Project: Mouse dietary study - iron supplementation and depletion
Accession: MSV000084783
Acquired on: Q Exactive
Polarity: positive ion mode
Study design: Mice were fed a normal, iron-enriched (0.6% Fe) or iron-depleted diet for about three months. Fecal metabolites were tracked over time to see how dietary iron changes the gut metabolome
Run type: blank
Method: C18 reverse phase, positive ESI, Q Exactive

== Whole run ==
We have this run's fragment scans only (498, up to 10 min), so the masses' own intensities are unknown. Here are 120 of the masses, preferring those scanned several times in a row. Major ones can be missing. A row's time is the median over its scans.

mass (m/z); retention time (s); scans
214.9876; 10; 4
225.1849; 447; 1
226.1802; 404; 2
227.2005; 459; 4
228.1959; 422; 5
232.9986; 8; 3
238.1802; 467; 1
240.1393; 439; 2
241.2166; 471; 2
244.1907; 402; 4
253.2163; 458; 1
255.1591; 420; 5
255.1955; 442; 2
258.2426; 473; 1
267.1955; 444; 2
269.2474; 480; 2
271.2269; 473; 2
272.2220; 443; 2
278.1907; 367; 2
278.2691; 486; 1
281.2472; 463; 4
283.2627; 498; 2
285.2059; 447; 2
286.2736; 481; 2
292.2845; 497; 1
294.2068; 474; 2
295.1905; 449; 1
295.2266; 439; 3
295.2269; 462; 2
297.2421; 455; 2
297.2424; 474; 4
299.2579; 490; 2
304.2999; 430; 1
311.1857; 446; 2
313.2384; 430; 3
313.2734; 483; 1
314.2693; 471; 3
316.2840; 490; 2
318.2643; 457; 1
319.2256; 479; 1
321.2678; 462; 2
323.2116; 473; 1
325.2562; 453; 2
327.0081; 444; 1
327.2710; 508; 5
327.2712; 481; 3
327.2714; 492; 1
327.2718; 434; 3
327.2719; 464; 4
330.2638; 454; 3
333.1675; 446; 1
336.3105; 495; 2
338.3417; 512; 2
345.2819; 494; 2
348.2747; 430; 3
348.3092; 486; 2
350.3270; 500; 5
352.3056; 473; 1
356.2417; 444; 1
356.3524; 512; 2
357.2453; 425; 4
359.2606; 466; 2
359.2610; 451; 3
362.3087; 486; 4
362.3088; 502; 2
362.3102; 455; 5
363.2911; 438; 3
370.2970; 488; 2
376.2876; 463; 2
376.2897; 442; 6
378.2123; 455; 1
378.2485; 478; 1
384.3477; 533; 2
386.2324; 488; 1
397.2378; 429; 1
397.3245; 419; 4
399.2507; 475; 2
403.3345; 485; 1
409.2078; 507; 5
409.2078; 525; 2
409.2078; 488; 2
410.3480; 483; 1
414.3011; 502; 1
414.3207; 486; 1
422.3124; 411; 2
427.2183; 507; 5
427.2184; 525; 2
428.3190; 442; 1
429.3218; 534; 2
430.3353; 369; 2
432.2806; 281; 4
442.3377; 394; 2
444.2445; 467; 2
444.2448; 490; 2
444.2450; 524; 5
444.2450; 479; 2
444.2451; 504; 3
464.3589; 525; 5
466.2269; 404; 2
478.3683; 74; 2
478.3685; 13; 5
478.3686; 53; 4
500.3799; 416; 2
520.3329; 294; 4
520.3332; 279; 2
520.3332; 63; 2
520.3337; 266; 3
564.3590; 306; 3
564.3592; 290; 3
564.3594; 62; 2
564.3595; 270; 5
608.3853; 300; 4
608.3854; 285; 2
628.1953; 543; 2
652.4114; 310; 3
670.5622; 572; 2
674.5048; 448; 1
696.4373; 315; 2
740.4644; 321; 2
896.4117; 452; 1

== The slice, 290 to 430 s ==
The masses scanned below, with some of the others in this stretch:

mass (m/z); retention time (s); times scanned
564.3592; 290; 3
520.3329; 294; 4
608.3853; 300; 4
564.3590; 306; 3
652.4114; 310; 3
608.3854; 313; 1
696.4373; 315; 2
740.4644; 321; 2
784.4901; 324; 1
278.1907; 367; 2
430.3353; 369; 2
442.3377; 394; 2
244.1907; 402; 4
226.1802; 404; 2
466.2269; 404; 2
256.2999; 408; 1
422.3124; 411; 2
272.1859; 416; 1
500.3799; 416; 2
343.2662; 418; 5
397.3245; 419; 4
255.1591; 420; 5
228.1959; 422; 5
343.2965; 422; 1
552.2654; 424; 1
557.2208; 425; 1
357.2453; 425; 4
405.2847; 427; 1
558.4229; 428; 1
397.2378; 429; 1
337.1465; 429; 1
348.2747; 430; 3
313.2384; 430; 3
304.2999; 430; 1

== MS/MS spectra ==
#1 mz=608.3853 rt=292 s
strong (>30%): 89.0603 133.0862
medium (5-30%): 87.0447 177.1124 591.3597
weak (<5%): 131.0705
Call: [M+NH4]+ of C26H54O14. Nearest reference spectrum HO-PEG13-OH, OCCOCCOCCOCCOCCOCCOCCOCCOCCOCCOCCOCCOCCO; the fit is partial, so an isomer is as likely.
Assigned peaks:
87.0447 = C4H7O2+
89.0603 = C4H9O2+
133.0862 = C6H13O3+
177.1124 = C8H17O4+

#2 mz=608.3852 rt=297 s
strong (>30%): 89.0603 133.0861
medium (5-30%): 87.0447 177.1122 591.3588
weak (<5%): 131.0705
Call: Level 3: C26H54O14 | [M+NH4]+ | HO-PEG13-OH or isomer | OCCOCCOCCOCCOCCOCCOCCOCCOCCOCCOCCOCCOCCO.
Assigned peaks:
87.0447 = C4H7O2+
89.0603 = C4H9O2+
133.0861 = C6H13O3+
177.1122 = C8H17O4+

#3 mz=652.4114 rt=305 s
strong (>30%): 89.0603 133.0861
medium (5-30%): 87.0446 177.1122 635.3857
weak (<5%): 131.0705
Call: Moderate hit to HO-PEG14-OH, OCCOCCOCCOCCOCCOCCOCCOCCOCCOCCOCCOCCOCCOCCO; C28H58O15 as [M+NH4]+. The formula is firmer than the structure.
Assigned peaks:
87.0446 = C4H7O2+
89.0603 = C4H9O2+
131.0705 = C6H11O3+
133.0861 = C6H13O3+
177.1122 = C8H17O4+
635.3857 = C28H59O15+

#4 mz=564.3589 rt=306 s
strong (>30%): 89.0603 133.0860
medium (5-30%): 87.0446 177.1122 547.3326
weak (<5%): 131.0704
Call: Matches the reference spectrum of dodecaethylene glycol. Formula C24H50O13, ion [M+NH4]+, structure OCCOCCOCCOCCOCCOCCOCCOCCOCCOCCOCCOCCO. (Organic oxygen compounds / Organooxygen compounds).
Assigned peaks:
87.0446 = C4H7O2+
89.0603 = C4H9O2+
131.0704 = C6H11O3+
133.0860 = C6H13O3+
177.1122 = C8H17O4+
547.3326 = C24H51O13+

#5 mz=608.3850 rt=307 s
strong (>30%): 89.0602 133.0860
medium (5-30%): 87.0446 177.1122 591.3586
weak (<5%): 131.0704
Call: Formula C26H54O14, ion [M+NH4]+. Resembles HO-PEG13-OH (OCCOCCOCCOCCOCCOCCOCCOCCOCCOCCOCCOCCOCCO) but not peak for peak; possibly an isomer.
Assigned peaks:
87.0446 = C4H7O2+
89.0602 = C4H9O2+
133.0860 = C6H13O3+
177.1122 = C8H17O4+

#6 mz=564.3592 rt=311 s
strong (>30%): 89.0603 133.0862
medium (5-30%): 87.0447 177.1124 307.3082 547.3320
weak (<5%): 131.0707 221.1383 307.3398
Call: Level 3: C24H50O13 | [M+NH4]+ | dodecaethylene glycol or isomer | OCCOCCOCCOCCOCCOCCOCCOCCOCCOCCOCCOCCO. Belongs to Organic oxygen compounds > Organooxygen compounds.
Assigned peaks:
87.0447 = C4H7O2+
89.0603 = C4H9O2+
131.0707 = C6H11O3+
133.0862 = C6H13O3+
177.1124 = C8H17O4+
221.1383 = C10H21O5+
547.3320 = C24H51O13+

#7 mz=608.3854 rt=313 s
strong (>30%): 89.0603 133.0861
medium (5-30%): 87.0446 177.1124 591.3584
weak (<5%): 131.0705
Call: [M+NH4]+ of C26H54O14. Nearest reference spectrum HO-PEG13-OH, OCCOCCOCCOCCOCCOCCOCCOCCOCCOCCOCCOCCOCCO; the fit is partial, so an isomer is as likely.
Assigned peaks:
87.0446 = C4H7O2+
89.0603 = C4H9O2+
133.0861 = C6H13O3+
177.1124 = C8H17O4+

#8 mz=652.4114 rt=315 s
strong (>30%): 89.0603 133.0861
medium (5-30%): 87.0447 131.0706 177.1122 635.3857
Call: Tentative: HO-PEG14-OH (C28H58O15, [M+NH4]+), OCCOCCOCCOCCOCCOCCOCCOCCOCCOCCOCCOCCOCCOCCO, or a close isomer.
Assigned peaks:
87.0447 = C4H7O2+
89.0603 = C4H9O2+
131.0706 = C6H11O3+
133.0861 = C6H13O3+
177.1122 = C8H17O4+
635.3857 = C28H59O15+

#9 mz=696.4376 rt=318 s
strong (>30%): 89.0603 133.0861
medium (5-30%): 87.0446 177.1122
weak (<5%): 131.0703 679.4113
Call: [M+NH4]+ of C30H62O16, probably HO-PEG15-OH, OCCOCCOCCOCCOCCOCCOCCOCCOCCOCCOCCOCCOCCOCCOCCO. Estimated probability 0.89.
Structure candidates for C30H62O16 [M+NH4]+, most likely first:
0.89 HO-PEG15-OH, OCCOCCOCCOCCOCCOCCOCCOCCOCCOCCOCCOCCOCCOCCOCCO
0.11 other
Assigned peaks:
87.0446 = C4H7O2+
89.0603 = C4H9O2+
131.0703 = C6H11O3+
133.0861 = C6H13O3+
177.1122 = C8H17O4+
679.4113 = C30H63O16+

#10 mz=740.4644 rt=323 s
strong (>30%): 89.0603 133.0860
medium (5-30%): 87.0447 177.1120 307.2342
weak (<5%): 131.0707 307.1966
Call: [M+NH4]+ of C32H66O17, probably HO-PEG16-OH, OCCOCCOCCOCCOCCOCCOCCOCCOCCOCCOCCOCCOCCOCCOCCOCCO. Estimated probability 0.82. Likely class: Organooxygen compounds.
Structure candidates for C32H66O17 [M+NH4]+, most likely first:
0.82 HO-PEG16-OH, OCCOCCOCCOCCOCCOCCOCCOCCOCCOCCOCCOCCOCCOCCOCCOCCO
0.18 other
Assigned peaks:
87.0447 = C4H7O2+
89.0603 = C4H9O2+
131.0707 = C6H11O3+
133.0860 = C6H13O3+
177.1120 = C8H17O4+

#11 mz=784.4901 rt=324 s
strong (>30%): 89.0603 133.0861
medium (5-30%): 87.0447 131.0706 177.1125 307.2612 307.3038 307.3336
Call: [M+NH4]+ of C34H70O18, probably HO-PEG17-OH, OCCOCCOCCOCCOCCOCCOCCOCCOCCOCCOCCOCCOCCOCCOCCOCCOCCO. Estimated probability 0.86. Likely class: Organooxygen compounds.
Structure candidates for C34H70O18 [M+NH4]+, most likely first:
0.86 HO-PEG17-OH, OCCOCCOCCOCCOCCOCCOCCOCCOCCOCCOCCOCCOCCOCCOCCOCCOCCO
0.14 other
Assigned peaks:
87.0447 = C4H7O2+
89.0603 = C4H9O2+
131.0706 = C6H11O3+
133.0861 = C6H13O3+
177.1125 = C8H17O4+

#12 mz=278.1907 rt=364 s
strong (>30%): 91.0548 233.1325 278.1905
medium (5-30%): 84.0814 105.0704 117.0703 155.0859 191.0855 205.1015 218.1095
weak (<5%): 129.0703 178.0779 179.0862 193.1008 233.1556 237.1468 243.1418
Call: [M+H]+, C20H23N, CN(C)CCC=C1c2ccccc2CCc2ccccc21, Amitriptyline [level 2]. Belongs to Benzenoids > Dibenzocycloheptenes.
Assigned peaks:
84.0814 = C5H10N+
91.0548 = C7H7+ benzyl/tropylium
105.0704 = C8H9+
117.0703 = C9H9+
129.0703 = C10H9+
155.0859 = C12H11+
179.0862 = C14H11+
191.0855 = C15H11+
193.1008 = C15H13+
205.1015 = C16H13+
218.1095 = C17H14+•
233.1325 = C18H17+
278.1905 = precursor

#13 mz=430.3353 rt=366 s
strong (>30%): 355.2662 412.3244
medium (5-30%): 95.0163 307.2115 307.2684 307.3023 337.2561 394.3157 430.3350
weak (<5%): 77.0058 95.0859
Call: Formula C24H47NO3S ([M+H]+), rings plus double bonds: 2. No structure assigned.
Assigned peaks:
77.0058 = C2H5OS+
95.0163 = C2H7O2S+
95.0859 = C7H11+
337.2561 = C21H37OS+
355.2662 = C21H39O2S+
394.3157 = C24H44NOS+
412.3244 = C24H46NO2S+
430.3350 = precursor

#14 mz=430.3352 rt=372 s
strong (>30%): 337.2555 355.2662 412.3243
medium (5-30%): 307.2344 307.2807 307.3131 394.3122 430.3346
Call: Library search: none. Ranked ion formulas (unconfirmed): C24H48NO3S+ 0.78. The first would be C24H47NO3S as [M+H]+. Assuming C24H48NO3S+: fragment formulas: 412.3243 C24H46NO2S+, 355.2662 C21H39O2S+, 337.2555 C21H37OS+. Losses from the precursor: H2O to 412.3243.

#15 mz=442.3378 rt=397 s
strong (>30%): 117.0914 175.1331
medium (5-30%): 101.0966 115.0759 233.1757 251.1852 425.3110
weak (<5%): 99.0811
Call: [M+NH4]+ of C21H44O8, probably PPG (7), CC(O)COC(C)COC(C)COC(C)COC(C)COC(C)COC(C)CO. Estimated probability 0.76. Likely class: Organooxygen compounds.
Structure candidates for C21H44O8 [M+NH4]+, most likely first:
0.76 PPG (7), CC(O)COC(C)COC(C)COC(C)COC(C)COC(C)COC(C)CO
0.04 CC(O)COCC(C)OCC(C)OCC(C)OCC(C)OCC(C)OCC(C)O
0.20 other
Assigned peaks:
99.0811 = C6H11O+
101.0966 = C6H13O+
115.0759 = C6H11O2+
117.0914 = C6H13O2+
175.1331 = C9H19O3+
233.1757 = C12H25O4+
251.1852 = C12H27O5+
425.3110 = C21H45O8+

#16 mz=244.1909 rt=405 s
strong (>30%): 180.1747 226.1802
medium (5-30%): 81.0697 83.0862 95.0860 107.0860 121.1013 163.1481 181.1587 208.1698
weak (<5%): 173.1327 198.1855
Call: Ion C13H26NO3+, likely [M+H]+ of C13H25NO3; structure open. Estimated probability 0.99.
Structure candidates for C13H25NO3 [M+H]+, most likely first:
0.21 13-amino-13-oxotridecanoic acid, NC(=O)CCCCCCCCCCCC(=O)O (in silico)
0.79 other
Assigned peaks:
81.0697 = C6H9+
83.0862 = C6H11+
95.0860 = C7H11+
107.0860 = C8H11+
121.1013 = C9H13+
163.1481 = C12H19+
173.1327 = C13H17+
180.1747 = C12H22N+
181.1587 = C12H21O+
198.1855 = C12H24NO+
208.1698 = C13H22NO+
226.1802 = C13H24NO2+

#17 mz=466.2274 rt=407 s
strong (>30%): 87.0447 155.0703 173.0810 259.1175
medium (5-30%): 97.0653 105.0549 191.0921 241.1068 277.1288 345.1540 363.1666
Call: [M+NH4]+ of C20H32O11, probably CC(O)CC(=O)OC(C)CC(=O)OC(C)CC(=O)OC(C)CC(=O)OC(C)CC(=O)O. Estimated probability 0.74. Likely class: Carboxylic acids and derivatives.
Structure candidates for C20H32O11 [M+NH4]+, most likely first:
0.74 CC(O)CC(=O)OC(C)CC(=O)OC(C)CC(=O)OC(C)CC(=O)OC(C)CC(=O)O
0.26 other
Assigned peaks:
87.0447 = C4H7O2+
97.0653 = C6H9O+
105.0549 = C4H9O3+
155.0703 = C8H11O3+
173.0810 = C8H13O4+
191.0921 = C8H15O5+
241.1068 = C12H17O5+
259.1175 = C12H19O6+
277.1288 = C12H21O7+
345.1540 = C16H25O8+
363.1666 = C16H27O9+

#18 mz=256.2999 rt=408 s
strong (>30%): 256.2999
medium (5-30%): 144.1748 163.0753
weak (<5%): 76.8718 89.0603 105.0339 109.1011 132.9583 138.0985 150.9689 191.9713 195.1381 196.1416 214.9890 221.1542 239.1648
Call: Best ion formula, uncertain: C17H38N+.

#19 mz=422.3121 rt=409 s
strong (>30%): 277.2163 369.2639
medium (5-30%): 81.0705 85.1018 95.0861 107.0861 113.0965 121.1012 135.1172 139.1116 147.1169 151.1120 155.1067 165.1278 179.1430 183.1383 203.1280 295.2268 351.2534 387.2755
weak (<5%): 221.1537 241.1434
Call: Tentatively the lipid MG 18:1;O3 (C21H40O7, [M+NH4]+). Estimated probability 0.50.
Assigned peaks:
81.0705 = C6H9+
85.1018 = C6H13+
95.0861 = C7H11+
107.0861 = C8H11+
113.0965 = C7H13O+
121.1012 = C9H13+
135.1172 = C10H15+
139.1116 = C9H15O+
147.1169 = C11H15+
151.1120 = C10H15O+
155.1067 = C9H15O2+
165.1278 = C11H17O+
179.1430 = C12H19O+
183.1383 = C11H19O2+
203.1280 = C10H19O4+
221.1537 = C14H21O2+
277.2163 = C18H29O2+
295.2268 = C18H31O3+
351.2534 = C21H35O4+
369.2639 = C21H37O5+
387.2755 = C21H39O6+

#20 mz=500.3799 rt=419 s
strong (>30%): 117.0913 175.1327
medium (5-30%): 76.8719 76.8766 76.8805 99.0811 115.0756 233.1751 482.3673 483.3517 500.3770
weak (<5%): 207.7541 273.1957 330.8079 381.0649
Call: [M+NH4]+ of C24H50O9, probably PPG (8), CC(O)COC(C)COC(C)COC(C)COC(C)COC(C)COC(C)COC(C)CO. Estimated probability 0.74. Likely class: Organooxygen compounds.
Structure candidates for C24H50O9 [M+NH4]+, most likely first:
0.74 PPG (8), CC(O)COC(C)COC(C)COC(C)COC(C)COC(C)COC(C)COC(C)CO
0.05 OCCCOCCCOCCCOCCCOCCCOCCCOCCCOCCCO
0.04 CC(O)COC(C)COC(C)COC(C)COCC(C)OCC(C)OCC(C)OCC(C)O
0.17 other
Assigned peaks:
99.0811 = C6H11O+
115.0756 = C6H11O2+
117.0913 = C6H13O2+
175.1327 = C9H19O3+
233.1751 = C12H25O4+
500.3770 = precursor

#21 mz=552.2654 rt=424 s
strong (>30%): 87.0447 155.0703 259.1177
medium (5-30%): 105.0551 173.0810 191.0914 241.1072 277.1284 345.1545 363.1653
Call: [M+NH4]+ of C24H38O13, probably CC(O)CC(=O)OC(C)CC(=O)OC(C)CC(=O)OC(C)CC(=O)OC(C)CC(=O)OC(C)CC(=O)O. Estimated probability 0.76. Likely class: Carboxylic acids and derivatives.
Structure candidates for C24H38O13 [M+NH4]+, most likely first:
0.76 CC(O)CC(=O)OC(C)CC(=O)OC(C)CC(=O)OC(C)CC(=O)OC(C)CC(=O)OC(C)CC(=O)O
0.24 other
Assigned peaks:
87.0447 = C4H7O2+
105.0551 = C4H9O3+
155.0703 = C8H11O3+
173.0810 = C8H13O4+
191.0914 = C8H15O5+
241.1072 = C12H17O5+
259.1177 = C12H19O6+
277.1284 = C12H21O7+
345.1545 = C16H25O8+
363.1653 = C16H27O9+

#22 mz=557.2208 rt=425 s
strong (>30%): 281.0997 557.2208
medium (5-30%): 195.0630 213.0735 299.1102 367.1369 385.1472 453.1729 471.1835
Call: Comes out with scan 21, and together they fit one molecule, C24H38O13, as [M+NH4]+ there and [M+Na]+ here. [M+Na]+ of C24H38O13, probably CC(O)CC(=O)OC(C)CC(=O)OC(C)CC(=O)OC(C)CC(=O)OC(C)CC(=O)OC(C)CC(=O)O. Estimated probability 0.79. Likely class: Carboxylic acids and derivatives.
Structure candidates for C24H38O13 [M+Na]+, most likely first:
0.79 CC(O)CC(=O)OC(C)CC(=O)OC(C)CC(=O)OC(C)CC(=O)OC(C)CC(=O)OC(C)CC(=O)O
0.21 other
Assigned peaks:
195.0630 = C8H12NaO4+
213.0735 = C8H14NaO5+
281.0997 = C12H18NaO6+
299.1102 = C12H20NaO7+
367.1369 = C16H24NaO8+
385.1472 = C16H26NaO9+
453.1729 = C20H30NaO10+
471.1835 = C20H32NaO11+
557.2208 = precursor

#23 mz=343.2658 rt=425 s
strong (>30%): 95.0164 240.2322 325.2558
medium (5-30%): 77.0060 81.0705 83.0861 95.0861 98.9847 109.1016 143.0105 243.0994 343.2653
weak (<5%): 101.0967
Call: Best ion formula, uncertain: C20H39O2S+. A better scan would help confirm this. Estimated probability 0.73.
Structure candidates for C20H38O2S [M+H]+, most likely first:
0.11 CCCCCC=CCC=CCCCCCCCCS(=O)CCO (in silico)
0.89 other
Assigned peaks:
77.0060 = C2H5OS+
81.0705 = C6H9+
83.0861 = C6H11+
95.0164 = C2H7O2S+
95.0861 = C7H11+
101.0967 = C6H13O+
109.1016 = C8H13+
325.2558 = C20H37OS+
343.2653 = precursor

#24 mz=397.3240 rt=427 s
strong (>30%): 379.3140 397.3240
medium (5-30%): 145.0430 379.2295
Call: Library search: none. Ranked ion formulas (unconfirmed): C23H45N2OS+ 0.19; C24H46O2P+ 0.08. Losses from the precursor: H2O to 379.3140.

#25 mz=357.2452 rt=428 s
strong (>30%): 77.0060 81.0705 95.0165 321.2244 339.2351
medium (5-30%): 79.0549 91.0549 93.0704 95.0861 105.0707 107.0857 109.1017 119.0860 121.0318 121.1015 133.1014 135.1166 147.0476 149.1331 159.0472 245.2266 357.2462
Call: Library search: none. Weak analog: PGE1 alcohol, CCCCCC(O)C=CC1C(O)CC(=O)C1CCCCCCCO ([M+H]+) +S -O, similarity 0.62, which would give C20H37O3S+. Ranked ion formulas (unconfirmed): C20H37O3S+ 0.58. Assuming C20H37O3S+: fragment formulas: 339.2351 C20H35O2S+, 321.2244 C20H33OS+, 245.2266 C18H29+, 159.0472 C7H11O2S+, 149.1331 C11H17+, 147.0476 C6H11O2S+, 135.1166 C10H15+, 133.1014 C10H13+, 121.1015 C9H13+, 121.0318 C4H9O2S+, 119.0860 C9H11+, 109.1017 C8H13+, 107.0857 C8H11+, 105.0707 C8H9+, 95.0861 C7H11+, 95.0165 C2H7O2S+, 93.0704 C7H9+, 91.0549 C7H7+, 81.0705 C6H9+, 79.0549 C6H7+, 77.0060 C2H5OS+. Losses from the precursor: H2O to 339.2351, 2 H2O to 321.2244.

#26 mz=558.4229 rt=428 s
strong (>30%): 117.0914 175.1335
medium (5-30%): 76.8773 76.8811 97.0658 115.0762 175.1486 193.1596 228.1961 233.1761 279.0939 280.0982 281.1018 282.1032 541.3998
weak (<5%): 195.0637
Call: [M+NH4]+ of C27H56O10; best candidate, uncertain: PPG (9), CC(O)COC(C)COC(C)COC(C)COC(C)COC(C)COC(C)COC(C)COC(C)CO. Estimated probability 0.64. Likely class: Organooxygen compounds.
Structure candidates for C27H56O10 [M+NH4]+, most likely first:
0.64 PPG (9), CC(O)COC(C)COC(C)COC(C)COC(C)COC(C)COC(C)COC(C)COC(C)CO
0.36 other
Assigned peaks:
97.0658 = C6H9O+
115.0762 = C6H11O2+
117.0914 = C6H13O2+
175.1335 = C9H19O3+
175.1486 = C13H19+
193.1596 = C13H21O+
228.1961 = C13H26NO2+
233.1761 = C12H25O4+

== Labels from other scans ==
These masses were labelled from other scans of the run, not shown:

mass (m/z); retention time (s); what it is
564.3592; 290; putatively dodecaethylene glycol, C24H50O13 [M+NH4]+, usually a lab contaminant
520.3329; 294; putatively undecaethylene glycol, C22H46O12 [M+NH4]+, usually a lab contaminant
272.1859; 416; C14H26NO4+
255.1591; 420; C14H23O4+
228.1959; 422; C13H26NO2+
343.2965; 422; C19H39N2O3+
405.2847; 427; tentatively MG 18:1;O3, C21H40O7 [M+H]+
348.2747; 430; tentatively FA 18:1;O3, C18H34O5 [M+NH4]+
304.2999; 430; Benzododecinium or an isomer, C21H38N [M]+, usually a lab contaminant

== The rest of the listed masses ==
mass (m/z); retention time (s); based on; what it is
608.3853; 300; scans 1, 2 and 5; tentatively HO-PEG13-OH or an isomer, C26H54O14 [M+NH4]+, usually a lab contaminant
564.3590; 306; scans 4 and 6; putatively dodecaethylene glycol, C24H50O13 [M+NH4]+, usually a lab contaminant
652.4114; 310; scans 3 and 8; tentatively HO-PEG14-OH or an isomer, C28H58O15 [M+NH4]+, usually a lab contaminant
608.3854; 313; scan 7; tentatively HO-PEG13-OH or an isomer, C26H54O14 [M+NH4]+, usually a lab contaminant
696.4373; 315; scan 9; likely HO-PEG15-OH, C30H62O16 [M+NH4]+, usually a lab contaminant
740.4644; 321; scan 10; likely HO-PEG16-OH, C32H66O17 [M+NH4]+, usually a lab contaminant
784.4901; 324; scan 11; likely HO-PEG17-OH, C34H70O18 [M+NH4]+, usually a lab contaminant
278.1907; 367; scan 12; putatively Amitriptyline, C20H23N [M+H]+
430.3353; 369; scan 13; probably C24H47NO3S [M+H]+
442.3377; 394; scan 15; likely PPG (7), C21H44O8 [M+NH4]+, usually a lab contaminant
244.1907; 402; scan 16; probably C13H25NO3 [M+H]+
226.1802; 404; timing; probably [M+H-H2O]+ of the molecule that gives 244.1907 (C13H25NO3)
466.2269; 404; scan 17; likely CC(O)CC(=O)OC(C)CC(=O)OC(C)CC(=O)OC(C)CC(=O)OC(C)CC(=O)O, C20H32O11 [M+NH4]+
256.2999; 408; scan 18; tentatively C17H38N+
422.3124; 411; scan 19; tentatively MG 18:1;O3, C21H40O7 [M+NH4]+
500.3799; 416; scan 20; likely PPG (8), C24H50O9 [M+NH4]+, usually a lab contaminant
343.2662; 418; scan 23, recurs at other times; tentatively C20H39O2S+ (perhaps background, or a peak's tail)
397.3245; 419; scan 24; unlabelled
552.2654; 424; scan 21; likely CC(O)CC(=O)OC(C)CC(=O)OC(C)CC(=O)OC(C)CC(=O)OC(C)CC(=O)OC(C)CC(=O)O, C24H38O13 [M+NH4]+, usually a lab contaminant
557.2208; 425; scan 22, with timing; probably [M+Na]+ of the molecule that gives 552.2654 (C24H38O13), usually a lab contaminant
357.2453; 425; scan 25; unlabelled
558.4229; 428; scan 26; tentatively PPG (9), C27H56O10 [M+NH4]+, usually a lab contaminant
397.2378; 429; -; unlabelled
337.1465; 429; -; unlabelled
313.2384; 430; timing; probably [M+H-H2O]+ of the molecule that gives 348.2747 (tentatively FA 18:1;O3)

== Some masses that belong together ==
- At 402 s, 2 masses probably come from one molecule, C13H25NO3: 244.1907 [M+H]+ and 226.1802 [M+H-H2O]+.
- At 424 s, 2 masses probably come from one molecule, likely CC(O)CC(=O)OC(C)CC(=O)OC(C)CC(=O)OC(C)CC(=O)OC(C)CC(=O)OC(C)CC(=O)O (C24H38O13), usually a lab contaminant: 552.2654 [M+NH4]+ and 557.2208 [M+Na]+.
- At 430 s, 2 masses probably come from one molecule, tentatively FA 18:1;O3 (C18H34O5): 348.2747 [M+NH4]+ and 313.2384 [M+H-H2O]+.